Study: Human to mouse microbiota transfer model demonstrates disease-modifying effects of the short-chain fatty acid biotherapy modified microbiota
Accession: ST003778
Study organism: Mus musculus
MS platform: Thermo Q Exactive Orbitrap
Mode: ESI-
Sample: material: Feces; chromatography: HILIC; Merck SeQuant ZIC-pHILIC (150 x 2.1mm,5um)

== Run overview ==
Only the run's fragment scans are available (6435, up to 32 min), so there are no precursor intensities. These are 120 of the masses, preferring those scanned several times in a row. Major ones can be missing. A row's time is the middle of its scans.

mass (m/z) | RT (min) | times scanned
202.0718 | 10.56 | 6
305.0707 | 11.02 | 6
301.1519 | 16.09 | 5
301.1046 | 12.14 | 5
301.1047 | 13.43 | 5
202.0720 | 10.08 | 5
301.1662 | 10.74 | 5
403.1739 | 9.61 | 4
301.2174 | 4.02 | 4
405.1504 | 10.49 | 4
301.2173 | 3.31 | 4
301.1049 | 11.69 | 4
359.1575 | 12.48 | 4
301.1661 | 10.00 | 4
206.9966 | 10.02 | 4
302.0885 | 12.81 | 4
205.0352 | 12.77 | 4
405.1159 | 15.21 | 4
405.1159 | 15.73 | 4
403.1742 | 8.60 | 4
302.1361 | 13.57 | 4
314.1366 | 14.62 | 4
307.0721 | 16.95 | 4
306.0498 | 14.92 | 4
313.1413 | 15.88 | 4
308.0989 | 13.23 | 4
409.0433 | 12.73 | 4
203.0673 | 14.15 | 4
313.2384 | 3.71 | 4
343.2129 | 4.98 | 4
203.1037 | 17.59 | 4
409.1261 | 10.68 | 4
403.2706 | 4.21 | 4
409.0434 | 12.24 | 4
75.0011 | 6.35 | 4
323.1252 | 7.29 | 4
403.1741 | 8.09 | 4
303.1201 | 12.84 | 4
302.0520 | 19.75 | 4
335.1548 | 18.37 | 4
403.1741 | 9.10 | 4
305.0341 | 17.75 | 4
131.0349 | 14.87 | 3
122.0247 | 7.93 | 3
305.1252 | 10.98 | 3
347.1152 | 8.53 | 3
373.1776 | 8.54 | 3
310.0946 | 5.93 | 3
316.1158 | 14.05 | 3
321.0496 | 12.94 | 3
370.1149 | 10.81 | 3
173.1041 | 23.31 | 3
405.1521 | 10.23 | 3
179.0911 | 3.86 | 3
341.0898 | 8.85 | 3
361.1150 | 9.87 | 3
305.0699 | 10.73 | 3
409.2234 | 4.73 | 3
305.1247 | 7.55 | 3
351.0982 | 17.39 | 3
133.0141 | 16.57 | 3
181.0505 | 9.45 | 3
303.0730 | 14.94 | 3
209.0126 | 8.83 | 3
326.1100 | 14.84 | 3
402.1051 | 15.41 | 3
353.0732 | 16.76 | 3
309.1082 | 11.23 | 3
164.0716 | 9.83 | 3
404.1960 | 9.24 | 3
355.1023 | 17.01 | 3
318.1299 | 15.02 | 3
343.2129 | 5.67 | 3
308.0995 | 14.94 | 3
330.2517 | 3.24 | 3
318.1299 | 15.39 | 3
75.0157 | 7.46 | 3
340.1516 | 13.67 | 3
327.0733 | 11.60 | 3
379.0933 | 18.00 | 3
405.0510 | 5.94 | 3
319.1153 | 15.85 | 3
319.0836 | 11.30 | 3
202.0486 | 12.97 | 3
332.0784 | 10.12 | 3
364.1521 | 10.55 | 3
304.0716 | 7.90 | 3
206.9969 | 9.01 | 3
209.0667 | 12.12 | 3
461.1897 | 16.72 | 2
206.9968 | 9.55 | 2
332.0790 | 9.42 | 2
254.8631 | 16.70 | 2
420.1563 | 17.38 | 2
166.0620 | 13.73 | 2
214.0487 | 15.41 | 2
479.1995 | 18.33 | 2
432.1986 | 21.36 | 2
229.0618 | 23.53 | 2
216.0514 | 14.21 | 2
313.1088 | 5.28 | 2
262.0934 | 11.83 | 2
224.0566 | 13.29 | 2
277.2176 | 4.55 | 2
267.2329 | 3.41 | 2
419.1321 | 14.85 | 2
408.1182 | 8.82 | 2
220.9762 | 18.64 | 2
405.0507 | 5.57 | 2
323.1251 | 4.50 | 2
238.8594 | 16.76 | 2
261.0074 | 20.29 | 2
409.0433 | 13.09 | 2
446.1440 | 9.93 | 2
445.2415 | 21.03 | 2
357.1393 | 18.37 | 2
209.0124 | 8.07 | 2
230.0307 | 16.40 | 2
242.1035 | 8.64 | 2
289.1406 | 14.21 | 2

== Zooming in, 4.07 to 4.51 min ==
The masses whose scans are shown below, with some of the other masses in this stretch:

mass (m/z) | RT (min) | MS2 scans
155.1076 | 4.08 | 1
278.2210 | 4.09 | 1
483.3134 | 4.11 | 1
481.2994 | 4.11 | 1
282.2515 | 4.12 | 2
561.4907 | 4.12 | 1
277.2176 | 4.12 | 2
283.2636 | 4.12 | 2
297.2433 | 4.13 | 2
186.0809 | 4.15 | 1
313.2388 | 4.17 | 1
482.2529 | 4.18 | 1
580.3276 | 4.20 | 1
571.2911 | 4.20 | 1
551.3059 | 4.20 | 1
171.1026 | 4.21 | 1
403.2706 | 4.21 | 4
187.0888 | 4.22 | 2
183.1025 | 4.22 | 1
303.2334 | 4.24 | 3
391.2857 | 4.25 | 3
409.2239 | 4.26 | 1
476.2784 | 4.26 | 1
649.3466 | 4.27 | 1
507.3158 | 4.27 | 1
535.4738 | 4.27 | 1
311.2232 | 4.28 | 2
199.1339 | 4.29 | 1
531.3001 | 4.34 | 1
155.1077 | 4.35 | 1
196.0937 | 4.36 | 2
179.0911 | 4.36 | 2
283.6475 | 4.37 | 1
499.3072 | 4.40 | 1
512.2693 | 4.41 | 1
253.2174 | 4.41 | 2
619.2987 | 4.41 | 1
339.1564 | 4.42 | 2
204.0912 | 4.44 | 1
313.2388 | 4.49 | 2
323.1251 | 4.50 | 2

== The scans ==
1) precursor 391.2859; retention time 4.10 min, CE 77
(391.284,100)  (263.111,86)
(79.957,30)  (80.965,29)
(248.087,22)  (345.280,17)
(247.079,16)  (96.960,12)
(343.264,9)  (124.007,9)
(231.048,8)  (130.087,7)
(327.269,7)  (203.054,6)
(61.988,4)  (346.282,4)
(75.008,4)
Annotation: Composition C24H39O4-; not identified further. Much of the strong signal is not assigned to this ion.

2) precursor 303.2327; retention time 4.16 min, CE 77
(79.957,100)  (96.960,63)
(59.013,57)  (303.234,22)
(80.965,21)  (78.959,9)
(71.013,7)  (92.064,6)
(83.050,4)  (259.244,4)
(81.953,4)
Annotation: Best ion formula, uncertain: C20H31O2-. Much of the strong signal is not assigned to this ion.

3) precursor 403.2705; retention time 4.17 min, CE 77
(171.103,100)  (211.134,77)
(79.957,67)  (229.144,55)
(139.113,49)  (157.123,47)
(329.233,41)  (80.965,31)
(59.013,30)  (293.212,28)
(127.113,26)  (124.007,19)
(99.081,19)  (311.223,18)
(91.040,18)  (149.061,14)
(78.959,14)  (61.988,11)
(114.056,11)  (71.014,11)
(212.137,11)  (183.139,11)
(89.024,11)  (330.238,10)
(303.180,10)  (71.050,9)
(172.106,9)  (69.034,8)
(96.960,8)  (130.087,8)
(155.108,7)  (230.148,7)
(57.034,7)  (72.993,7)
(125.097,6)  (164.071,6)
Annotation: Composition C21H39O7-; not identified further. Class: Fatty Acyls.
Peaks: m/z 57.034 C3H5O-; m/z 59.013 C2H3O2-; m/z 69.034 C4H5O-; m/z 71.014 C3H3O2-; m/z 71.050 C4H7O-; m/z 72.993 C2HO3-; m/z 89.024 C3H5O3-; m/z 91.040 C3H7O3-; m/z 99.081 C6H11O-; m/z 125.097 C8H13O-; m/z 127.113 C8H15O-; m/z 139.113 C9H15O-; m/z 149.061 C9H9O2-; m/z 155.108 C9H15O2-; m/z 157.123 C9H17O2-; m/z 171.103 C9H15O3-; m/z 183.139 C11H19O2-; m/z 211.134 C12H19O3-; m/z 229.144 C12H21O4-; m/z 293.212 C18H29O3-; m/z 303.180 C15H27O6-; m/z 311.223 C18H31O4- (loss of C3H8O3); m/z 329.233 C18H33O5- (loss of C3H6O2)

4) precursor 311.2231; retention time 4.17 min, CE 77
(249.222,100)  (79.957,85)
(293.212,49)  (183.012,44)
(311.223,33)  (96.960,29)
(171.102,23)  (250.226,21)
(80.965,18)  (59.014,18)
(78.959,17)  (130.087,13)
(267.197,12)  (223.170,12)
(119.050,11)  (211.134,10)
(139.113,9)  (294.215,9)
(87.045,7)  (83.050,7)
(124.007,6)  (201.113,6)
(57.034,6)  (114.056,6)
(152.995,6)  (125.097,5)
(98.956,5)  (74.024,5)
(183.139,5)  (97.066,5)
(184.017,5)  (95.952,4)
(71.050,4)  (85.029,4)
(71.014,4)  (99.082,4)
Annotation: C18H31O4-; most likely C18H32O4 as [M-H]-. No structure assigned.

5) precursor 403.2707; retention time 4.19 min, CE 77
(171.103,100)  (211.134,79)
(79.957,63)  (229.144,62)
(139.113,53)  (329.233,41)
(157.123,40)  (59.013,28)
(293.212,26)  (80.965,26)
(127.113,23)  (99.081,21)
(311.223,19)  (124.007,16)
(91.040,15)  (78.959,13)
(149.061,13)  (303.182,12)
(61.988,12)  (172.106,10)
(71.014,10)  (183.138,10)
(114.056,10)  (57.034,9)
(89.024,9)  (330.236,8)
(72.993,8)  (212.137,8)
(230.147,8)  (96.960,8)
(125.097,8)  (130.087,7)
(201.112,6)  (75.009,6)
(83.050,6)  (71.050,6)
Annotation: Composition C21H39O7-; not identified further. Class: Fatty Acyls.
Peaks: m/z 57.034 C3H5O-; m/z 59.013 C2H3O2-; m/z 71.014 C3H3O2-; m/z 71.050 C4H7O-; m/z 72.993 C2HO3-; m/z 75.009 C2H3O3-; m/z 83.050 C5H7O-; m/z 89.024 C3H5O3-; m/z 91.040 C3H7O3-; m/z 99.081 C6H11O-; m/z 125.097 C8H13O-; m/z 127.113 C8H15O-; m/z 139.113 C9H15O-; m/z 149.061 C9H9O2-; m/z 157.123 C9H17O2-; m/z 171.103 C9H15O3-; m/z 183.138 C11H19O2-; m/z 201.112 C10H17O4-; m/z 211.134 C12H19O3-; m/z 229.144 C12H21O4-; m/z 293.212 C18H29O3-; m/z 303.182 C15H27O6-; m/z 311.223 C18H31O4- (loss of C3H8O3); m/z 329.233 C18H33O5- (loss of C3H6O2)

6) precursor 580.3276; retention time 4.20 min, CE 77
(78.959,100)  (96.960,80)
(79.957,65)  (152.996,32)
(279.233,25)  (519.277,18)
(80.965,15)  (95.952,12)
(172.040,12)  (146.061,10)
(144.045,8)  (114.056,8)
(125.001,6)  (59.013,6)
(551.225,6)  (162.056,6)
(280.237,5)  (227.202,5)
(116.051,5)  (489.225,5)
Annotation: Low-mass fragments fit 116.051 C8H6N-, 114.056 C5H8NO2-, 59.013 C2H3O2-. No confident formula. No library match.

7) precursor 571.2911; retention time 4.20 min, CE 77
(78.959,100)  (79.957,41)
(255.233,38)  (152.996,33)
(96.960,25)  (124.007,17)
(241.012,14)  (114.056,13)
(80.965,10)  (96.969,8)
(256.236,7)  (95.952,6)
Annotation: LPI 16:0, C25H49O12P, [M-H]-; lysophosphatidylinositol by its class-specific fragments. Branching and the place of the chain on the backbone are not determined.
Peaks: m/z 78.959 O3P-; m/z 96.969 H2O4P-; m/z 152.996 C3H6O5P-; m/z 241.012 C6H10O8P-; m/z 255.233 C16H31O2-

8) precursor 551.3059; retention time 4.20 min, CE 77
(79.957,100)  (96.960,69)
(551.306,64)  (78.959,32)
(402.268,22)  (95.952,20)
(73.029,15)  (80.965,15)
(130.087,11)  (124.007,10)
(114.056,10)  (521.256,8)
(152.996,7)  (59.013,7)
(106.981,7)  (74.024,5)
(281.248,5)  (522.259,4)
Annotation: Low-mass fragments fit 130.087 C6H12NO2-, 114.056 C5H8NO2-, 74.024 C2H4NO2-, 73.029 C3H5O2-, 59.013 C2H3O2-. No confident formula. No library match.

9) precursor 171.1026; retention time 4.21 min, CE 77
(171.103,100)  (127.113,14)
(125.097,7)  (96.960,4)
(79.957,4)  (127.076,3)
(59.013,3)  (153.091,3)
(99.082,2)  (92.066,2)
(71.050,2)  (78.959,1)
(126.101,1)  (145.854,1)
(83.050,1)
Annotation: Composition C9H15O3-; not identified further.
Peaks: m/z 59.013 C2H3O2-; m/z 71.050 C4H7O-; m/z 83.050 C5H7O- (loss of C4H8O2); m/z 99.082 C6H11O- (loss of C3H4O2); m/z 125.097 C8H13O- (loss of CH2O2); m/z 127.076 C7H11O2- (loss of C2H4O); m/z 127.113 C8H15O- (loss of CO2); m/z 153.091 C9H13O2- (loss of H2O); m/z 171.103 C9H15O3- precursor

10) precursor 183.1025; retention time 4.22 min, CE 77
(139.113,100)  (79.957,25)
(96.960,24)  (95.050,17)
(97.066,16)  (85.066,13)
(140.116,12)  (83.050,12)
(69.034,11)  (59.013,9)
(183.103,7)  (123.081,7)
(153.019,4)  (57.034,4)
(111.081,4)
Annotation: Composition C10H15O3-; not identified further.
Peaks: m/z 57.034 C3H5O-; m/z 59.013 C2H3O2-; m/z 69.034 C4H5O-; m/z 83.050 C5H7O-; m/z 85.066 C5H9O- (loss of C5H6O2); m/z 95.050 C6H7O- (loss of C4H8O2); m/z 97.066 C6H9O- (loss of C4H6O2); m/z 111.081 C7H11O- (loss of C3H4O2); m/z 123.081 C8H11O- (loss of C2H4O2); m/z 139.113 C9H15O- (loss of CO2); m/z 183.103 C10H15O3- precursor

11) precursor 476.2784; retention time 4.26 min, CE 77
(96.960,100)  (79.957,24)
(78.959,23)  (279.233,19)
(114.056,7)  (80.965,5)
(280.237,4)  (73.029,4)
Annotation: Level 3: LPE 18:2 | C23H44NO7P | [M-H]-.
Peaks: m/z 73.029 C3H5O2-; m/z 78.959 O3P-; m/z 114.056 C5H8NO2-; m/z 279.233 C18H31O2-

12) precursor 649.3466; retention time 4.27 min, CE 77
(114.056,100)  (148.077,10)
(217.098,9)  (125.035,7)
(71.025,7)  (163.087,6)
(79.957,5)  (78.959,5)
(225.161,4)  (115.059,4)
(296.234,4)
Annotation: Low-mass fragments fit 125.035 C5H5N2O2-, 114.056 C5H8NO2-, 71.025 C2H3N2O-. No confident formula. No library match.

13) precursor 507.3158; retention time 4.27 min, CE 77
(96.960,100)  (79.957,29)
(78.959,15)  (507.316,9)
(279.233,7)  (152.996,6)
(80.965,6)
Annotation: C29H47O5S-; most likely C29H48O5S as [M-H]-. No structure assigned.
Peaks: m/z 80.965 HO3S-; m/z 96.960 HO4S-; m/z 279.233 C18H31O2-; m/z 507.316 C29H47O5S- precursor

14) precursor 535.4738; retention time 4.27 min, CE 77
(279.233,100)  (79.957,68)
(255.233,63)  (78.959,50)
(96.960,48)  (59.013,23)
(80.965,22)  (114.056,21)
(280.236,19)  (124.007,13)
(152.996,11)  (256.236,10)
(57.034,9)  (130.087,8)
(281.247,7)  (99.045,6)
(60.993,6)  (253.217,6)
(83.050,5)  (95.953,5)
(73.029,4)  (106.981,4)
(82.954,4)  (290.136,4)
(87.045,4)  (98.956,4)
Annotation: Best ion formula, uncertain: C34H63O4-. Much of the strong signal is not assigned to this ion.

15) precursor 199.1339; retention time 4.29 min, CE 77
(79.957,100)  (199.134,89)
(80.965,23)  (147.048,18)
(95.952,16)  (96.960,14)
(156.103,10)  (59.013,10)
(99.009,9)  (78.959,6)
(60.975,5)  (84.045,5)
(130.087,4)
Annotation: Best ion formula, uncertain: C11H19O3-. The spectrum may be mixed.

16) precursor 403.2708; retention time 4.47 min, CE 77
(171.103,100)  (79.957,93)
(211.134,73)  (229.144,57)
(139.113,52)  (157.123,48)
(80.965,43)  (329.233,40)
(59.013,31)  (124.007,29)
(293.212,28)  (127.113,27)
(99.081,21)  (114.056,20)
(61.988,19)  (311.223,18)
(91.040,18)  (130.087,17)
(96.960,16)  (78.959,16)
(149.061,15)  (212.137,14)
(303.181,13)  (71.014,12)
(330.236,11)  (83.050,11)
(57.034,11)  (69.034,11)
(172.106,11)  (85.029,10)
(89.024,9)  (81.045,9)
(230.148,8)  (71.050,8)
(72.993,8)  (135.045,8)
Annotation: Composition C21H39O7-; not identified further. Class: Fatty Acyls.
Peaks: m/z 57.034 C3H5O-; m/z 59.013 C2H3O2-; m/z 69.034 C4H5O-; m/z 71.014 C3H3O2-; m/z 71.050 C4H7O-; m/z 72.993 C2HO3-; m/z 83.050 C5H7O-; m/z 85.029 C4H5O2-; m/z 89.024 C3H5O3-; m/z 91.040 C3H7O3-; m/z 99.081 C6H11O-; m/z 127.113 C8H15O-; m/z 135.045 C8H7O2-; m/z 139.113 C9H15O-; m/z 149.061 C9H9O2-; m/z 157.123 C9H17O2-; m/z 171.103 C9H15O3-; m/z 211.134 C12H19O3-; m/z 229.144 C12H21O4-; m/z 293.212 C18H29O3-; m/z 303.181 C15H27O6-; m/z 311.223 C18H31O4- (loss of C3H8O3); m/z 329.233 C18H33O5- (loss of C3H6O2)

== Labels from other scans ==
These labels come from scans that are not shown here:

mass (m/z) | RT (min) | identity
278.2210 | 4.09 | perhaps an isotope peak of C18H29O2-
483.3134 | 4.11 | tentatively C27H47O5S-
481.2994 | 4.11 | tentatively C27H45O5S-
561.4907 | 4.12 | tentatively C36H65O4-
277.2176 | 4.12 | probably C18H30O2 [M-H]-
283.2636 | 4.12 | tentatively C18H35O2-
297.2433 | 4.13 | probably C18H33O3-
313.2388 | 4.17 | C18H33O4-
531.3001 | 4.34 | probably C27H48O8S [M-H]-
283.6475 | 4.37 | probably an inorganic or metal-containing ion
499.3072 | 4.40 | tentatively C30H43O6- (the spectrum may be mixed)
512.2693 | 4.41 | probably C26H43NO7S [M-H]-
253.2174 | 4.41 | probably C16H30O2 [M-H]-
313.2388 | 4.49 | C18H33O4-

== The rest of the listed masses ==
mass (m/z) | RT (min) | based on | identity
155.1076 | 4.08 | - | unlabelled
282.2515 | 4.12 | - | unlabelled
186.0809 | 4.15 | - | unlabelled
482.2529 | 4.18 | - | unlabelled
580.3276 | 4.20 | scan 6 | unlabelled
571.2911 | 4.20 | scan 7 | LPI 16:0, C25H49O12P [M-H]-
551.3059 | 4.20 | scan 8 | unlabelled
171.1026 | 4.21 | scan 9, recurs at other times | C9H15O3- (perhaps background, or a peak's tail)
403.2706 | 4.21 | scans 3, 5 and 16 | C21H39O7-
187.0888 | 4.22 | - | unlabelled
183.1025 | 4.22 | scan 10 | C10H15O3-
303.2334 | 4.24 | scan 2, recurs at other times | tentatively C20H31O2- (the spectrum may be mixed) (perhaps background, or a peak's tail)
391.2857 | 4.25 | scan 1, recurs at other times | probably C24H39O4- (the spectrum may be mixed) (perhaps background, or a peak's tail)
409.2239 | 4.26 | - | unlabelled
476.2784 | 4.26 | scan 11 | LPE 18:2, C23H44NO7P [M-H]-
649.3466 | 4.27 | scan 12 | unlabelled
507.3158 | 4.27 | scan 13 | probably C29H48O5S [M-H]-
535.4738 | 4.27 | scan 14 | tentatively C34H63O4- (the spectrum may be mixed)
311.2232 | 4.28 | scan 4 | probably C18H32O4 [M-H]-
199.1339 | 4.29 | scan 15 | tentatively C11H19O3- (the spectrum may be mixed)
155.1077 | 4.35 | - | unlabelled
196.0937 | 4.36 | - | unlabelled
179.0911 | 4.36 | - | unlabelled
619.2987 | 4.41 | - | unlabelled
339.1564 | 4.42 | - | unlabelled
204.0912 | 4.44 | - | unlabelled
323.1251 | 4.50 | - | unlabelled